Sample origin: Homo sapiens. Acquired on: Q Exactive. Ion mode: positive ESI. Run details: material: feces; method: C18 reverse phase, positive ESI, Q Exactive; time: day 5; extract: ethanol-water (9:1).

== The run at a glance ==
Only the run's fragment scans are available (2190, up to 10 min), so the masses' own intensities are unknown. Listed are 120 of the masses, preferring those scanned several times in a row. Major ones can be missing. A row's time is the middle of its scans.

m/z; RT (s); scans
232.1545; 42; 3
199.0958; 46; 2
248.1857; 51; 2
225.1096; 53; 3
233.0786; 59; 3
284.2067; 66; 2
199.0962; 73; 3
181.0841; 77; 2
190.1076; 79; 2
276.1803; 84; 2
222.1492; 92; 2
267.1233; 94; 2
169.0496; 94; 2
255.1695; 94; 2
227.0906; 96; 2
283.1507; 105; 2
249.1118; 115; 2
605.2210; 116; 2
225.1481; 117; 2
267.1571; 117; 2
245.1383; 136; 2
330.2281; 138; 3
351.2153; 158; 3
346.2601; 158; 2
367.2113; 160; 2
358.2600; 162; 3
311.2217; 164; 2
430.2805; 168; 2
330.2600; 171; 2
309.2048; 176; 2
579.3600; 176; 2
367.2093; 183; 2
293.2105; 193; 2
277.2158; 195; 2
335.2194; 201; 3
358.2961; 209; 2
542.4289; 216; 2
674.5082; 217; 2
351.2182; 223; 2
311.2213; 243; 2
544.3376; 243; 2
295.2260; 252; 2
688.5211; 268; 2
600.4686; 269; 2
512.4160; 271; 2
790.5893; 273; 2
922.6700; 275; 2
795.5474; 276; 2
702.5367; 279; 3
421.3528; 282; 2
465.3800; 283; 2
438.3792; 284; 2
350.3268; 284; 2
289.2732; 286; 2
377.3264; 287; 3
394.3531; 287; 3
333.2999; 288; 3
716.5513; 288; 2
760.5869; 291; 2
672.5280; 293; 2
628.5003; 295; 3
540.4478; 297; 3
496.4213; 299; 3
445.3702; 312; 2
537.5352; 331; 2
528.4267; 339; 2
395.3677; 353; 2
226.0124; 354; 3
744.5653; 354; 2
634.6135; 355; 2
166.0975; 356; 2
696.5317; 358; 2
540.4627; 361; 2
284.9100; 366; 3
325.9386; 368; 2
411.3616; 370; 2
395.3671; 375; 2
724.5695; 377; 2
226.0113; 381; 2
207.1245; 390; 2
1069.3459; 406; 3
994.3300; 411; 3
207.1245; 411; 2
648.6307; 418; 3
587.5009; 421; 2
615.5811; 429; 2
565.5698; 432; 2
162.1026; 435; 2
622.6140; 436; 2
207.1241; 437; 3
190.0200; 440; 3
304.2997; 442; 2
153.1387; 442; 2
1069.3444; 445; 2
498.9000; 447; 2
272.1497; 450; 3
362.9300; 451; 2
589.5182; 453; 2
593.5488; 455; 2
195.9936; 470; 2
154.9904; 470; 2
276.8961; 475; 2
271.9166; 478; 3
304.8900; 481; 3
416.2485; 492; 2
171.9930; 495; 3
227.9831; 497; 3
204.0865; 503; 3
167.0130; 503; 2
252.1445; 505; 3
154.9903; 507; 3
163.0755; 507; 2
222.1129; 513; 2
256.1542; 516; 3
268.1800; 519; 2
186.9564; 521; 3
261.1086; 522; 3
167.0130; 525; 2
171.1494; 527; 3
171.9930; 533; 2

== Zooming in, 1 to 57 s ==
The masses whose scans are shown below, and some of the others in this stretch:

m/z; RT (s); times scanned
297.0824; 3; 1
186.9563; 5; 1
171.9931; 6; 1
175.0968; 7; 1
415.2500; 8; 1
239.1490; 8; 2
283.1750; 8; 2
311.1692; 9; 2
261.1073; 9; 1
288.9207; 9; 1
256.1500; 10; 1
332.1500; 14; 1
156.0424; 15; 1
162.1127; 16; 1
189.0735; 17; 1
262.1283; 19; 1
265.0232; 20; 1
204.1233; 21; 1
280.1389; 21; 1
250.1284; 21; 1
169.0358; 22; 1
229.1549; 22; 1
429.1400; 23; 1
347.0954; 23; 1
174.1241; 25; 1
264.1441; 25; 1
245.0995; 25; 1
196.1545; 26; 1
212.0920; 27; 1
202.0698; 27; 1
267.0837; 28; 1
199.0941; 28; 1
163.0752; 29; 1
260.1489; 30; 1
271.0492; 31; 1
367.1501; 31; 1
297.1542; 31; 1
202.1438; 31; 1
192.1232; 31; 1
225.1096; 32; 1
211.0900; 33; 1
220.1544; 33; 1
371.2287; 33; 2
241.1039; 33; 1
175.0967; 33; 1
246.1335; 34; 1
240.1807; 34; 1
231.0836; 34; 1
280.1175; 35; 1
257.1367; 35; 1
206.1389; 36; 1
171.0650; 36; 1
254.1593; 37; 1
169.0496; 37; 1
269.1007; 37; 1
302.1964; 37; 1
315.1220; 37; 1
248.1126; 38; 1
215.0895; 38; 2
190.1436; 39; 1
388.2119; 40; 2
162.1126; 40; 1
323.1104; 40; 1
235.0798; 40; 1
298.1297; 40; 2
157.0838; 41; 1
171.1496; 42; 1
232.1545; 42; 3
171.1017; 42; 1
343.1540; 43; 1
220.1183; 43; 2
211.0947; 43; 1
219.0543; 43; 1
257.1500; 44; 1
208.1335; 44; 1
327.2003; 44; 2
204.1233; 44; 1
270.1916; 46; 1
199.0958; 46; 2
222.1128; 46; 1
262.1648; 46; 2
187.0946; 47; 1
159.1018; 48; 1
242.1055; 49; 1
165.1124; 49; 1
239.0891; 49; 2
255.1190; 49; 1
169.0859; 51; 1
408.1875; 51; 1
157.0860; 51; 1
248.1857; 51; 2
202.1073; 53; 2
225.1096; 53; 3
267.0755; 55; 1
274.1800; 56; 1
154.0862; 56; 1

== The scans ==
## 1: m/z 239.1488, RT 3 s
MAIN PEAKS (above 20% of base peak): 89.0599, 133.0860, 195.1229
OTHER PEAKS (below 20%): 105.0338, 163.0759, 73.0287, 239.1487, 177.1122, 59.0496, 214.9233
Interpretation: Composition C10H23O6+; not identified further. Likely class: Organooxygen compounds. Possibly formed in the source.
Peak assignments: 59.0496 C3H7O+; 73.0287 C3H5O2+; 89.0599 C4H9O2+; 105.0338 C7H5O+; 133.0860 C6H13O3+; 177.1122 C8H17O4+; 195.1229 C8H19O5+; 239.1487 precursor

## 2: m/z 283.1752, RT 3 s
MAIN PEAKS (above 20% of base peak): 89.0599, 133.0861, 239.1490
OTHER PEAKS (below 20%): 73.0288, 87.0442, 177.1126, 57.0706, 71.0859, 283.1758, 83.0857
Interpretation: Composition C12H27O7+; not identified further. Likely class: Organooxygen compounds. Possibly formed in the source.
Peak assignments: 57.0706 C4H9+; 71.0859 C5H11+; 73.0288 C3H5O2+; 83.0857 C6H11+; 87.0442 C4H7O2+; 89.0599 C4H9O2+; 133.0861 C6H13O3+; 177.1126 C8H17O4+; 239.1490 C10H23O6+; 283.1758 precursor

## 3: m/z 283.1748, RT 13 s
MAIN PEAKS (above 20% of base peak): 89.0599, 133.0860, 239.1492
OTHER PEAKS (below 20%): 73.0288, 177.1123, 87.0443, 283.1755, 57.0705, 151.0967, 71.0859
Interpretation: Formula C12H26O7, ion [M+H]+. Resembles Hexaethylene glycol (OCCOCCOCCOCCOCCOCCO) but not peak for peak; possibly an isomer. Compound class: Organic oxygen compounds / Organooxygen compounds.
Peak assignments: 87.0443 C4H7O2+; 89.0599 C4H9O2+; 133.0860 C6H13O3+; 151.0967 C6H15O4+; 177.1123 C8H17O4+; 239.1492 C10H23O6+; 283.1755 precursor

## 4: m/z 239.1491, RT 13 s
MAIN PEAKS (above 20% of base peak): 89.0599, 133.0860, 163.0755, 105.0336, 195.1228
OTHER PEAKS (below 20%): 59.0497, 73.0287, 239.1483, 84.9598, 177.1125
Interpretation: Composition C10H23O6+; not identified further. Likely class: Organooxygen compounds. Possibly formed in the source.
Peak assignments: 59.0497 C3H7O+; 73.0287 C3H5O2+; 89.0599 C4H9O2+; 105.0336 C7H5O+; 133.0860 C6H13O3+; 177.1125 C8H17O4+; 195.1228 C8H19O5+; 239.1483 precursor

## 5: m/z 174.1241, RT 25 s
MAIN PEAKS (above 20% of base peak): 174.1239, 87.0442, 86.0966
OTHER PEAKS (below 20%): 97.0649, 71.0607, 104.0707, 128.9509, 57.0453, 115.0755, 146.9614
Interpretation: Ion C7H16N3O2+, likely [M+H]+ of C7H15N3O2; structure open.
Ranked candidates for C7H15N3O2 [M+H]+: CN=C(NC)NCCCC(=O)O (in silico) 0.22; not listed 0.78
Peak assignments: 57.0453 C2H5N2+; 71.0607 C3H7N2+; 86.0966 C5H12N+; 87.0442 C4H7O2+; 97.0649 C6H9O+; 104.0707 C4H10NO2+; 115.0755 C6H11O2+; 174.1239 precursor

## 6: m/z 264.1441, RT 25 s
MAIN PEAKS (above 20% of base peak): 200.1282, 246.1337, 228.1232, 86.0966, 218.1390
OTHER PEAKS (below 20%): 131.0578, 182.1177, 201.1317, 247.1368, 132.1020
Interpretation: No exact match. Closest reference: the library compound, CC(C)(C)C(N)C(=O)OCC(=O)C(O)C(O)C(O)CO ([M+H]+ 294.1547), shifted by -30.0106 (-CH2O). Formula C11H21NO6, [M+H]+. The link is tentative.
Peak assignments: 86.0966 C5H12N+; 132.1020 C6H14NO2+; 182.1177 C10H16NO2+; 200.1282 C10H18NO3+; 218.1390 C10H20NO4+; 228.1232 C11H18NO4+; 246.1337 C11H20NO5+

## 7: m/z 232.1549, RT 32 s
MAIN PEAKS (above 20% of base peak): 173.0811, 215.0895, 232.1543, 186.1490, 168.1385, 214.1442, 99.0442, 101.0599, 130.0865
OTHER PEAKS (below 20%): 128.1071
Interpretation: Composition C11H22NO4+; not identified further. Likely class: Carboxylic acids and derivatives.
Peak assignments: 99.0442 C5H7O2+; 101.0599 C5H9O2+; 128.1071 C7H14NO+; 130.0865 C6H12NO2+; 168.1385 C10H18NO+; 173.0811 C8H13O4+; 186.1490 C10H20NO2+; 214.1442 C11H20NO3+; 232.1543 precursor

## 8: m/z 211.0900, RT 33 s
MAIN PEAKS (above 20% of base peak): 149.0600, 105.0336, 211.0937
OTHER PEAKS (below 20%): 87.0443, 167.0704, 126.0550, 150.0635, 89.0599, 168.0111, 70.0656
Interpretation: Fragments with one fitting formula: 70.0656 C4H8N+.

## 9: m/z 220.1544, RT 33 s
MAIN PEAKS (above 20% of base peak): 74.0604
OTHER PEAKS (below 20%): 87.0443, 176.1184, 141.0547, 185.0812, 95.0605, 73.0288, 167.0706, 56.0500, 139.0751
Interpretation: Tentative composition C10H22NO4+.
Peak assignments: 56.0500 C3H6N+; 73.0288 C3H5O2+; 74.0604 C3H8NO+; 87.0443 C4H7O2+; 139.0751 C8H11O2+

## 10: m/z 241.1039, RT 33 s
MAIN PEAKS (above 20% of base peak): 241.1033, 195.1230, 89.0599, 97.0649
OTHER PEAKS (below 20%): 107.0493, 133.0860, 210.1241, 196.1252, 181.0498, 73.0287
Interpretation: Fragments with one fitting formula: 89.0599 C4H9O2+, 73.0287 C3H5O2+. Commonly read as 89.0599 (polyethylene glycol unit), though other structures fit.

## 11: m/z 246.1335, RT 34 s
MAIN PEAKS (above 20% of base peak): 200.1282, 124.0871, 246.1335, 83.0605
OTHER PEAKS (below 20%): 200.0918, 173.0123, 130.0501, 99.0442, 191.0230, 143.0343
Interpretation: Ion C11H20NO5+, likely [M+H]+ of C11H19NO5; structure open. Likely class: Carboxylic acids and derivatives.
Peak assignments: 99.0442 C5H7O2+; 130.0501 C5H8NO3+; 143.0343 C6H7O4+; 200.0918 C9H14NO4+; 200.1282 C10H18NO3+; 246.1335 precursor

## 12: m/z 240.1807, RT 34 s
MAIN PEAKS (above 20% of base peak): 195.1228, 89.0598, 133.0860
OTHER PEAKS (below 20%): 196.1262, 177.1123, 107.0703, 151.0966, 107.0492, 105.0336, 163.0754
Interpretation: [M+NH4]+ of C10H22O5, probably 3,6,9,12-Tetraoxatetradecan-1-ol, CCOCCOCCOCCOCCO. Likely class: Organooxygen compounds.
Ranked candidates for C10H22O5 [M+NH4]+: 3,6,9,12-Tetraoxatetradecan-1-ol, CCOCCOCCOCCOCCO 0.73; not listed 0.27
Peak assignments: 89.0598 C4H9O2+; 107.0492 C7H7O+; 107.0703 C4H11O3+ (piece *OCCOCCO); 151.0966 C6H15O4+ (piece *OCCOCCOCCO); 177.1123 C8H17O4+; 195.1228 C8H19O5+

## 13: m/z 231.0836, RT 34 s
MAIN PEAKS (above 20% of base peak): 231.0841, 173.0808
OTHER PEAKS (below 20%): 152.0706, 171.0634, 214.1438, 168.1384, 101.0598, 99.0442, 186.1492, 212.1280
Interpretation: Losses from the precursor: C2H4O2 to 171.0634.

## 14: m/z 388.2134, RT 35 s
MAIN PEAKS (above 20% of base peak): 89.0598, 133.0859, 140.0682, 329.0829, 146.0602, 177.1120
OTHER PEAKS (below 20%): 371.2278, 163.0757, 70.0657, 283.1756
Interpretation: Tentative composition C22H30NO5+.
Peak assignments: 70.0657 C4H8N+; 146.0602 C9H8NO+; 163.0757 C10H11O2+

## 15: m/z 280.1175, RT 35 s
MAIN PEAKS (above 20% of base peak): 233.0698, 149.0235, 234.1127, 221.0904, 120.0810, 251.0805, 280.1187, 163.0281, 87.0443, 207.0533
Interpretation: Composition C14H18NO5+; not identified further. This scan alone may not settle the call.
Peak assignments: 87.0443 C4H7O2+; 120.0810 C8H10N+; 149.0235 C8H5O3+; 207.0533 C10H9NO4+•; 233.0698 C12H11NO4+•; 234.1127 C13H16NO3+; 251.0805 C12H13NO5+•; 280.1187 precursor

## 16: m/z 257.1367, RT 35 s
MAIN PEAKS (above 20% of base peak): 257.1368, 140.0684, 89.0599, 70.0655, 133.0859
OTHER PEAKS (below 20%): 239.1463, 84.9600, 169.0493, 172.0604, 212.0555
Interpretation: Fragments with one fitting formula: 89.0599 C4H9O2+, 70.0655 C4H8N+. Commonly read as 89.0599 (polyethylene glycol unit), 70.0655 (proline immonium), though other structures fit.

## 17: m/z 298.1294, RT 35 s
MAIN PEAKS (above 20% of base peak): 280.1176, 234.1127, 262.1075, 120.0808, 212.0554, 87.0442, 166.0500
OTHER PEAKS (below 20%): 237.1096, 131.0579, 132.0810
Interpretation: Ion C14H20NO6+, likely [M+H]+ of C14H19NO6; structure open. Likely class: Carboxylic acids and derivatives.
Ranked candidates for C14H19NO6 [M+H]+: O=C(O)C(Cc1ccccc1)NCC1(O)OCC(O)C1O 0.24; O=C(O)C(Cc1ccccc1)NCC(=O)C(O)C(O)CO 0.19; not listed 0.57
Peak assignments: 87.0442 C4H7O2+; 120.0808 C8H10N+; 132.0810 C9H10N+; 166.0500 C8H8NO3+; 212.0554 C9H10NO5+; 234.1127 C13H16NO3+; 262.1075 C14H16NO4+; 280.1176 C14H18NO5+

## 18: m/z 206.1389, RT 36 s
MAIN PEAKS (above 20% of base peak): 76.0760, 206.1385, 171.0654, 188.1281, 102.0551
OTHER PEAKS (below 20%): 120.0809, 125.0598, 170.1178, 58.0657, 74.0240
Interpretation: [M+H]+ of C9H19NO4, probably Dexpanthenol, CC(C)(CO)C(O)C(=O)NCCCO. Likely class: Fatty Acyls.
Ranked candidates for C9H19NO4 [M+H]+: Dexpanthenol, CC(C)(CO)C(O)C(=O)NCCCO 0.80; not listed 0.20
Peak assignments: 58.0657 C3H8N+; 74.0240 C2H4NO2+; 76.0760 C3H10NO+; 102.0551 C4H8NO2+ (piece *C(=O)NCCCO); 120.0809 C8H10N+; 125.0598 C7H9O2+; 170.1178 C9H16NO2+; 188.1281 C9H18NO3+; 206.1385 precursor

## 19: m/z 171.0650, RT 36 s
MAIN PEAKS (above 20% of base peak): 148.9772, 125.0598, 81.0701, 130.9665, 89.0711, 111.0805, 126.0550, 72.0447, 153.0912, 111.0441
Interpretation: Ion C8H11O4+, likely [M+H]+ of C8H10O4; structure open.
Peak assignments: 81.0701 C6H9+; 111.0441 C6H7O2+; 125.0598 C7H9O2+

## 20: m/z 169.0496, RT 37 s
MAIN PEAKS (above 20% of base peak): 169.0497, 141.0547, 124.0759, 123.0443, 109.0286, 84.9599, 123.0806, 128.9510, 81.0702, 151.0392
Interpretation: Losses from the precursor: H2O to 151.0392, CO to 141.0547, CH2O2 to 123.0443, C2H4O2 to 109.0286. Fragments with one fitting formula: 81.0702 C6H9+.

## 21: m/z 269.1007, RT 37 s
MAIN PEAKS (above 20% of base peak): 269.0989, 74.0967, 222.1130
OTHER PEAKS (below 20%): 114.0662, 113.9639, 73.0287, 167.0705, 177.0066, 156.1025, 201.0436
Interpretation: Tentative composition C11H18NaO6+. This scan alone may not settle the call.

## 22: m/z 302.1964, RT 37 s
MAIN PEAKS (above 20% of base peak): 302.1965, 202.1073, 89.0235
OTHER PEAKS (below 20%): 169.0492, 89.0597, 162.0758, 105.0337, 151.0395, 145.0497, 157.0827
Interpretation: Tentative composition C15H28NO5+. This scan alone may not settle the call.
Peak assignments: 89.0235 C3H5O3+; 89.0597 C4H9O2+; 105.0337 C7H5O+; 145.0497 C6H9O4+; 151.0395 C8H7O3+; 162.0758 C6H12NO4+; 202.1073 C9H16NO4+; 302.1965 precursor

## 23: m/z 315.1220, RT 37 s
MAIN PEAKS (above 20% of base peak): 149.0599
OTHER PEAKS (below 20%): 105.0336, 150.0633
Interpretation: [M+H]+ of C18H18O5, probably Diethylene glycol dibenzoate, O=C(OCCOCCOC(=O)c1ccccc1)c1ccccc1.
Ranked candidates for C18H18O5 [M+H]+: Diethylene glycol dibenzoate, O=C(OCCOCCOC(=O)c1ccccc1)c1ccccc1 0.84; not listed 0.16
Peak assignments: 105.0336 C7H5O+ benzoyl; 149.0599 C9H9O2+ (piece *CCOC(=O)c1ccccc1)

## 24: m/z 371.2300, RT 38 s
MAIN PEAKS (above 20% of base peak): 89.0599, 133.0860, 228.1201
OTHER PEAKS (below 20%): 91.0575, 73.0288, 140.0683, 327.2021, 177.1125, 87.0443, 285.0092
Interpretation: [M+H]+ of C16H34O9; probably Octaethylene glycol, OCCOCCOCCOCCOCCOCCOCCOCCO or a near isomer. Likely class: Organooxygen compounds.
Ranked candidates for C16H34O9 [M+H]+: Octaethylene glycol, OCCOCCOCCOCCOCCOCCOCCOCCO 0.50; not listed 0.50
Peak assignments: 73.0288 C3H5O2+; 87.0443 C4H7O2+; 89.0599 C4H9O2+; 133.0860 C6H13O3+; 177.1125 C8H17O4+; 327.2021 C14H31O8+

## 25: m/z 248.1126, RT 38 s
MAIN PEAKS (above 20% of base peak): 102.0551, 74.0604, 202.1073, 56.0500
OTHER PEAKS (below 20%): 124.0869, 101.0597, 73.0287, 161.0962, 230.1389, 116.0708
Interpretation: Tentative composition C10H18NO6+. Likely class: Carboxylic acids and derivatives.
Peak assignments: 56.0500 C3H6N+; 73.0287 C3H5O2+; 74.0604 C3H8NO+; 101.0597 C5H9O2+; 102.0551 C4H8NO2+; 116.0708 C5H10NO2+; 202.1073 C9H16NO4+

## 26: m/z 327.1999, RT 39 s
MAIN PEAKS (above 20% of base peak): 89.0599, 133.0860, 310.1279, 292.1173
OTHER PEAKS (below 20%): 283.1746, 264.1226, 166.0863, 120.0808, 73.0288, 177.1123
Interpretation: Fragments with one fitting formula: 120.0808 C8H10N+, 89.0599 C4H9O2+, 73.0288 C3H5O2+. Commonly read as 89.0599 (polyethylene glycol unit), though other structures fit.

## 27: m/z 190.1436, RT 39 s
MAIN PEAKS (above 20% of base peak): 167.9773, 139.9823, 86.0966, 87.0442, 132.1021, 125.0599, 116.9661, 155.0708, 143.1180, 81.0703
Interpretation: Tentative composition C9H20NO3+.

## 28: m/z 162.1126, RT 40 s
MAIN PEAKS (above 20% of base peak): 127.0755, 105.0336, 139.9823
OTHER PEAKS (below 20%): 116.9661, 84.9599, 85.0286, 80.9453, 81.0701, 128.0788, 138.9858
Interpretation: Ion C7H16NO3+, likely [M+NH4]+ of C7H12O3; structure open. Some main peaks are unassigned, so the spectrum may be mixed.

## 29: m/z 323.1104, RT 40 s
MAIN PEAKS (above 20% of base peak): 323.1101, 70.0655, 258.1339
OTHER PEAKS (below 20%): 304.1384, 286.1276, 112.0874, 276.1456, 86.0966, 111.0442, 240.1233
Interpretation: Fragments with one fitting formula: 86.0966 C5H12N+, 70.0655 C4H8N+. Commonly read as 70.0655 (proline immonium), though other structures fit.

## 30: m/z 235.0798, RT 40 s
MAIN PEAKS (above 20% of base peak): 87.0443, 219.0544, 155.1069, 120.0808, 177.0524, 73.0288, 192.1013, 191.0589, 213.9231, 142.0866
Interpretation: Fragments with one fitting formula: 87.0443 C4H7O2+, 73.0288 C3H5O2+.

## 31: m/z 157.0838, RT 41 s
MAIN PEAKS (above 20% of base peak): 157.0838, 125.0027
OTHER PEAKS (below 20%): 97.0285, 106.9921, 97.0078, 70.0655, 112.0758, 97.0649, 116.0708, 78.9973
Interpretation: Fragments with one fitting formula: 116.0708 C5H10NO2+.

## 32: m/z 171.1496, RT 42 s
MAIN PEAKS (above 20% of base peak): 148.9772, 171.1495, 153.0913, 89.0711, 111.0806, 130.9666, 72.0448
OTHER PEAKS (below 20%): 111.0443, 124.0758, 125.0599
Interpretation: Tentative composition C9H19N2O+. This scan alone may not settle the call. Some main peaks are unassigned, so the spectrum may be mixed.

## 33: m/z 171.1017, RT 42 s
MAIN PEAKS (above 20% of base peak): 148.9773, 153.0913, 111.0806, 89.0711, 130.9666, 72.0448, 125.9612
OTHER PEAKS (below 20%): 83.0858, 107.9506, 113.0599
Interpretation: Ion C9H15O3+, likely [M+H]+ of C9H14O3; structure open. Some main peaks are unassigned, so the spectrum may be mixed.

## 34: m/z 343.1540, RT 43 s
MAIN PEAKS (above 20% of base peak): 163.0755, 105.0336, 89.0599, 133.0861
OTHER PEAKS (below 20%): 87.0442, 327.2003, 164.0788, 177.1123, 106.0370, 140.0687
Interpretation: [M+H]+ of C20H22O5; best candidate, uncertain: Di(propylene glycol) dibenzoate, CC(COCC(C)OC(=O)c1ccccc1)OC(=O)c1ccccc1. Likely class: Benzene and substituted derivatives.
Ranked candidates for C20H22O5 [M+H]+: Di(propylene glycol) dibenzoate, CC(COCC(C)OC(=O)c1ccccc1)OC(=O)c1ccccc1 0.58; 2-(2-benzoyloxypropoxy)propyl benzoate, CC(COC(=O)c1ccccc1)OCC(C)OC(=O)c1ccccc1 0.11; 3-(3-benzoyloxypropoxy)propyl benzoate, O=C(OCCCOCCCOC(=O)c1ccccc1)c1ccccc1 0.10; 2-(1-benzoyloxypropan-2-yloxy)propyl benzoate, CC(COC(=O)c1ccccc1)OC(C)COC(=O)c1ccccc1 0.09; not listed 0.12
Peak assignments: 87.0442 C4H7O2+; 105.0336 C7H5O+; 163.0755 C10H11O2+

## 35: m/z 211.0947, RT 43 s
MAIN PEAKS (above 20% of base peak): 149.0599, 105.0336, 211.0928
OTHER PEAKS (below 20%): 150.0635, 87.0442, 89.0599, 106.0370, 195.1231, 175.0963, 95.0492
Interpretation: Tentative composition C9H16NaO4+. This ion alone may not settle the call.

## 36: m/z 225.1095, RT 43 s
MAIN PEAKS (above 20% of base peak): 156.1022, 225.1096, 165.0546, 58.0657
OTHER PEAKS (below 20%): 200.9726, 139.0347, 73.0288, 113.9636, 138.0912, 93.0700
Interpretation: Tentative composition C10H18NaO4+. This scan alone may not settle the call. Some main peaks are unassigned, so the spectrum may be mixed.

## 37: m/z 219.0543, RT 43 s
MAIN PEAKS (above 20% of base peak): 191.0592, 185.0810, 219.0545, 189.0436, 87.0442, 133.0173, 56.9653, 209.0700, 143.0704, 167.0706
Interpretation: Reads as calcium adduct ion (CaC7H15O5+). This scan alone may not settle the call.

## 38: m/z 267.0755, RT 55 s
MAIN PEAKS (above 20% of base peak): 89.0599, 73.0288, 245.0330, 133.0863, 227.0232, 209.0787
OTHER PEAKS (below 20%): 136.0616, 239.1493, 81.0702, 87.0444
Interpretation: Fragments with one fitting formula: 133.0863 C6H13O3+, 89.0599 C4H9O2+, 87.0444 C4H7O2+, 81.0702 C6H9+, 73.0288 C3H5O2+. Commonly read as 133.0863 (polyethylene glycol unit), 89.0599 (polyethylene glycol unit), though other structures fit.

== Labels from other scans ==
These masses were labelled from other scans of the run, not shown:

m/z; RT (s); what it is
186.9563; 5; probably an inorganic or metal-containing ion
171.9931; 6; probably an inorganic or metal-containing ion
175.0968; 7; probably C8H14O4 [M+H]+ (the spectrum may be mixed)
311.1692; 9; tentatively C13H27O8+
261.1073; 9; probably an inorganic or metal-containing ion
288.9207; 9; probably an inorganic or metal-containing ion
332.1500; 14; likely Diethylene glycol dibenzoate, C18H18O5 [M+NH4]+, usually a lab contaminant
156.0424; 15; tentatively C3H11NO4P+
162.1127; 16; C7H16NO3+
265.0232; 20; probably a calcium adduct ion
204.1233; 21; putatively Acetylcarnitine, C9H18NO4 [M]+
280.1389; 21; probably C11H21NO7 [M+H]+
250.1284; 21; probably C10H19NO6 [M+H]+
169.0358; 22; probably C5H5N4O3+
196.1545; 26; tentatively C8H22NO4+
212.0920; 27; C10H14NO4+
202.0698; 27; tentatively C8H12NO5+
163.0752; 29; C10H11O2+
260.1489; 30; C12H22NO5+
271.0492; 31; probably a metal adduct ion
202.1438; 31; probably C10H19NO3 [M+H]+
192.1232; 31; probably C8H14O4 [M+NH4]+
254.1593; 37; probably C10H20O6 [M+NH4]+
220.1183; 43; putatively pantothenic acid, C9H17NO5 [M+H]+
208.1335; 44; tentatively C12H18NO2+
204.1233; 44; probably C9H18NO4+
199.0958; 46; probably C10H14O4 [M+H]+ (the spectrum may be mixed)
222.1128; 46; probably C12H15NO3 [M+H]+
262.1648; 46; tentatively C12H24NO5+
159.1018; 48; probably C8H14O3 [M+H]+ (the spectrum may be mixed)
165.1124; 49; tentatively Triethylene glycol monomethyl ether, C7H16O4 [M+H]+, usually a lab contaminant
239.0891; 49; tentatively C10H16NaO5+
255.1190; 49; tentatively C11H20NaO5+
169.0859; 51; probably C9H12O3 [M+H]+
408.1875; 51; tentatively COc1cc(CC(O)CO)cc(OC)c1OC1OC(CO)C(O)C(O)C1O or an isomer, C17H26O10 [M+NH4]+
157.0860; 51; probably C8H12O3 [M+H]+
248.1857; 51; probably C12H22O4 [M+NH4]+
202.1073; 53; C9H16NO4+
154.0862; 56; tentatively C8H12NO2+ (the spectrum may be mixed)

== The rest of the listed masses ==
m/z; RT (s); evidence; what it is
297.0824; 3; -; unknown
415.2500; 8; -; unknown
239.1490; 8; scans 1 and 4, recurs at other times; C10H23O6+ (perhaps background, or a peak's tail)
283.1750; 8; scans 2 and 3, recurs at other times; tentatively Hexaethylene glycol or an isomer, C12H26O7 [M+H]+, usually a lab contaminant (perhaps background, or a peak's tail)
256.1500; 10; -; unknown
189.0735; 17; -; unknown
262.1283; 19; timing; probably [M+H-H2O]+ of the molecule that gives 280.1389 (C11H21NO7)
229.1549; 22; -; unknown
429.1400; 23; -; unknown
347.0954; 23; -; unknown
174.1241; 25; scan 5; probably C7H15N3O2 [M+H]+
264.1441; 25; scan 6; probably C11H21NO6 [M+H]+
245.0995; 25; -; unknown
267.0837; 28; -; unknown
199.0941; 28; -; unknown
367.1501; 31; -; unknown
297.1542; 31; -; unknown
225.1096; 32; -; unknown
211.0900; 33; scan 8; unknown
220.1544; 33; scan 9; tentatively C10H22NO4+
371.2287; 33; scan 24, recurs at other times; likely Octaethylene glycol or an isomer, C16H34O9 [M+H]+, usually a lab contaminant (perhaps background, or a peak's tail)
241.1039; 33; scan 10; unknown
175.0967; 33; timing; probably [M+H]+ of the molecule that gives 192.1232 (C8H14O4)
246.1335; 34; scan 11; probably C11H19NO5 [M+H]+
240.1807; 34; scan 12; likely 3,6,9,12-Tetraoxatetradecan-1-ol, C10H22O5 [M+NH4]+, usually a lab contaminant
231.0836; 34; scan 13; unknown
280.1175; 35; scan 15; probably C14H18NO5+
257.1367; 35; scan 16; unknown
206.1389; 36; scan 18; likely Dexpanthenol, C9H19NO4 [M+H]+
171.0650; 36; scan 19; probably C8H10O4 [M+H]+
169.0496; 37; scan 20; unknown
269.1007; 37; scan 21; tentatively C11H18NaO6+
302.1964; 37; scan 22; tentatively C15H28NO5+
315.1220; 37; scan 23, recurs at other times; likely Diethylene glycol dibenzoate, C18H18O5 [M+H]+, usually a lab contaminant (perhaps background, or a peak's tail)
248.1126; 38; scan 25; tentatively C10H18NO6+
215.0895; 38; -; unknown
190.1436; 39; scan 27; tentatively C9H20NO3+
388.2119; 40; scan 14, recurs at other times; tentatively C22H30NO5+ (perhaps background, or a peak's tail)
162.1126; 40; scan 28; probably C7H12O3 [M+NH4]+ (the spectrum may be mixed)
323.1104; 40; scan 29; unknown
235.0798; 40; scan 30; unknown
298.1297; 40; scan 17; probably C14H19NO6 [M+H]+
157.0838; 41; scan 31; unknown
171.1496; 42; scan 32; tentatively C9H19N2O+ (the spectrum may be mixed)
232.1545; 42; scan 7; C11H22NO4+
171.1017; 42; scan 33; probably C9H14O3 [M+H]+ (the spectrum may be mixed)
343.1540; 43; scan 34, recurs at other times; tentatively Di(propylene glycol) dibenzoate, C20H22O5 [M+H]+, usually a lab contaminant (perhaps background, or a peak's tail)
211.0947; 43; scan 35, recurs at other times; tentatively C9H16NaO4+ (perhaps background, or a peak's tail)
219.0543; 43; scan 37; probably a calcium adduct ion
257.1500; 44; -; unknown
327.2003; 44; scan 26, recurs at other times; unknown (perhaps background, or a peak's tail)
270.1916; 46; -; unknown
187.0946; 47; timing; probably [M+Na]+ of the molecule that gives 165.1124 (tentatively Triethylene glycol monomethyl ether), usually a lab contaminant
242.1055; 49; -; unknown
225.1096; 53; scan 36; tentatively C10H18NaO4+ (the spectrum may be mixed)
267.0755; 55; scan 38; unknown
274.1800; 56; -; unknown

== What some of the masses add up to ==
- At 21 s, 2 masses probably come from one molecule, C11H21NO7: 280.1389 [M+H]+ and 262.1283 [M+H-H2O]+.
- At 31 s, 2 masses probably come from one molecule, C8H14O4: 192.1232 [M+NH4]+ and 175.0967 [M+H]+.
- At 49 s, 2 masses probably come from one molecule, tentatively Triethylene glycol monomethyl ether (C7H16O4), usually a lab contaminant: 165.1124 [M+H]+ and 187.0946 [M+Na]+.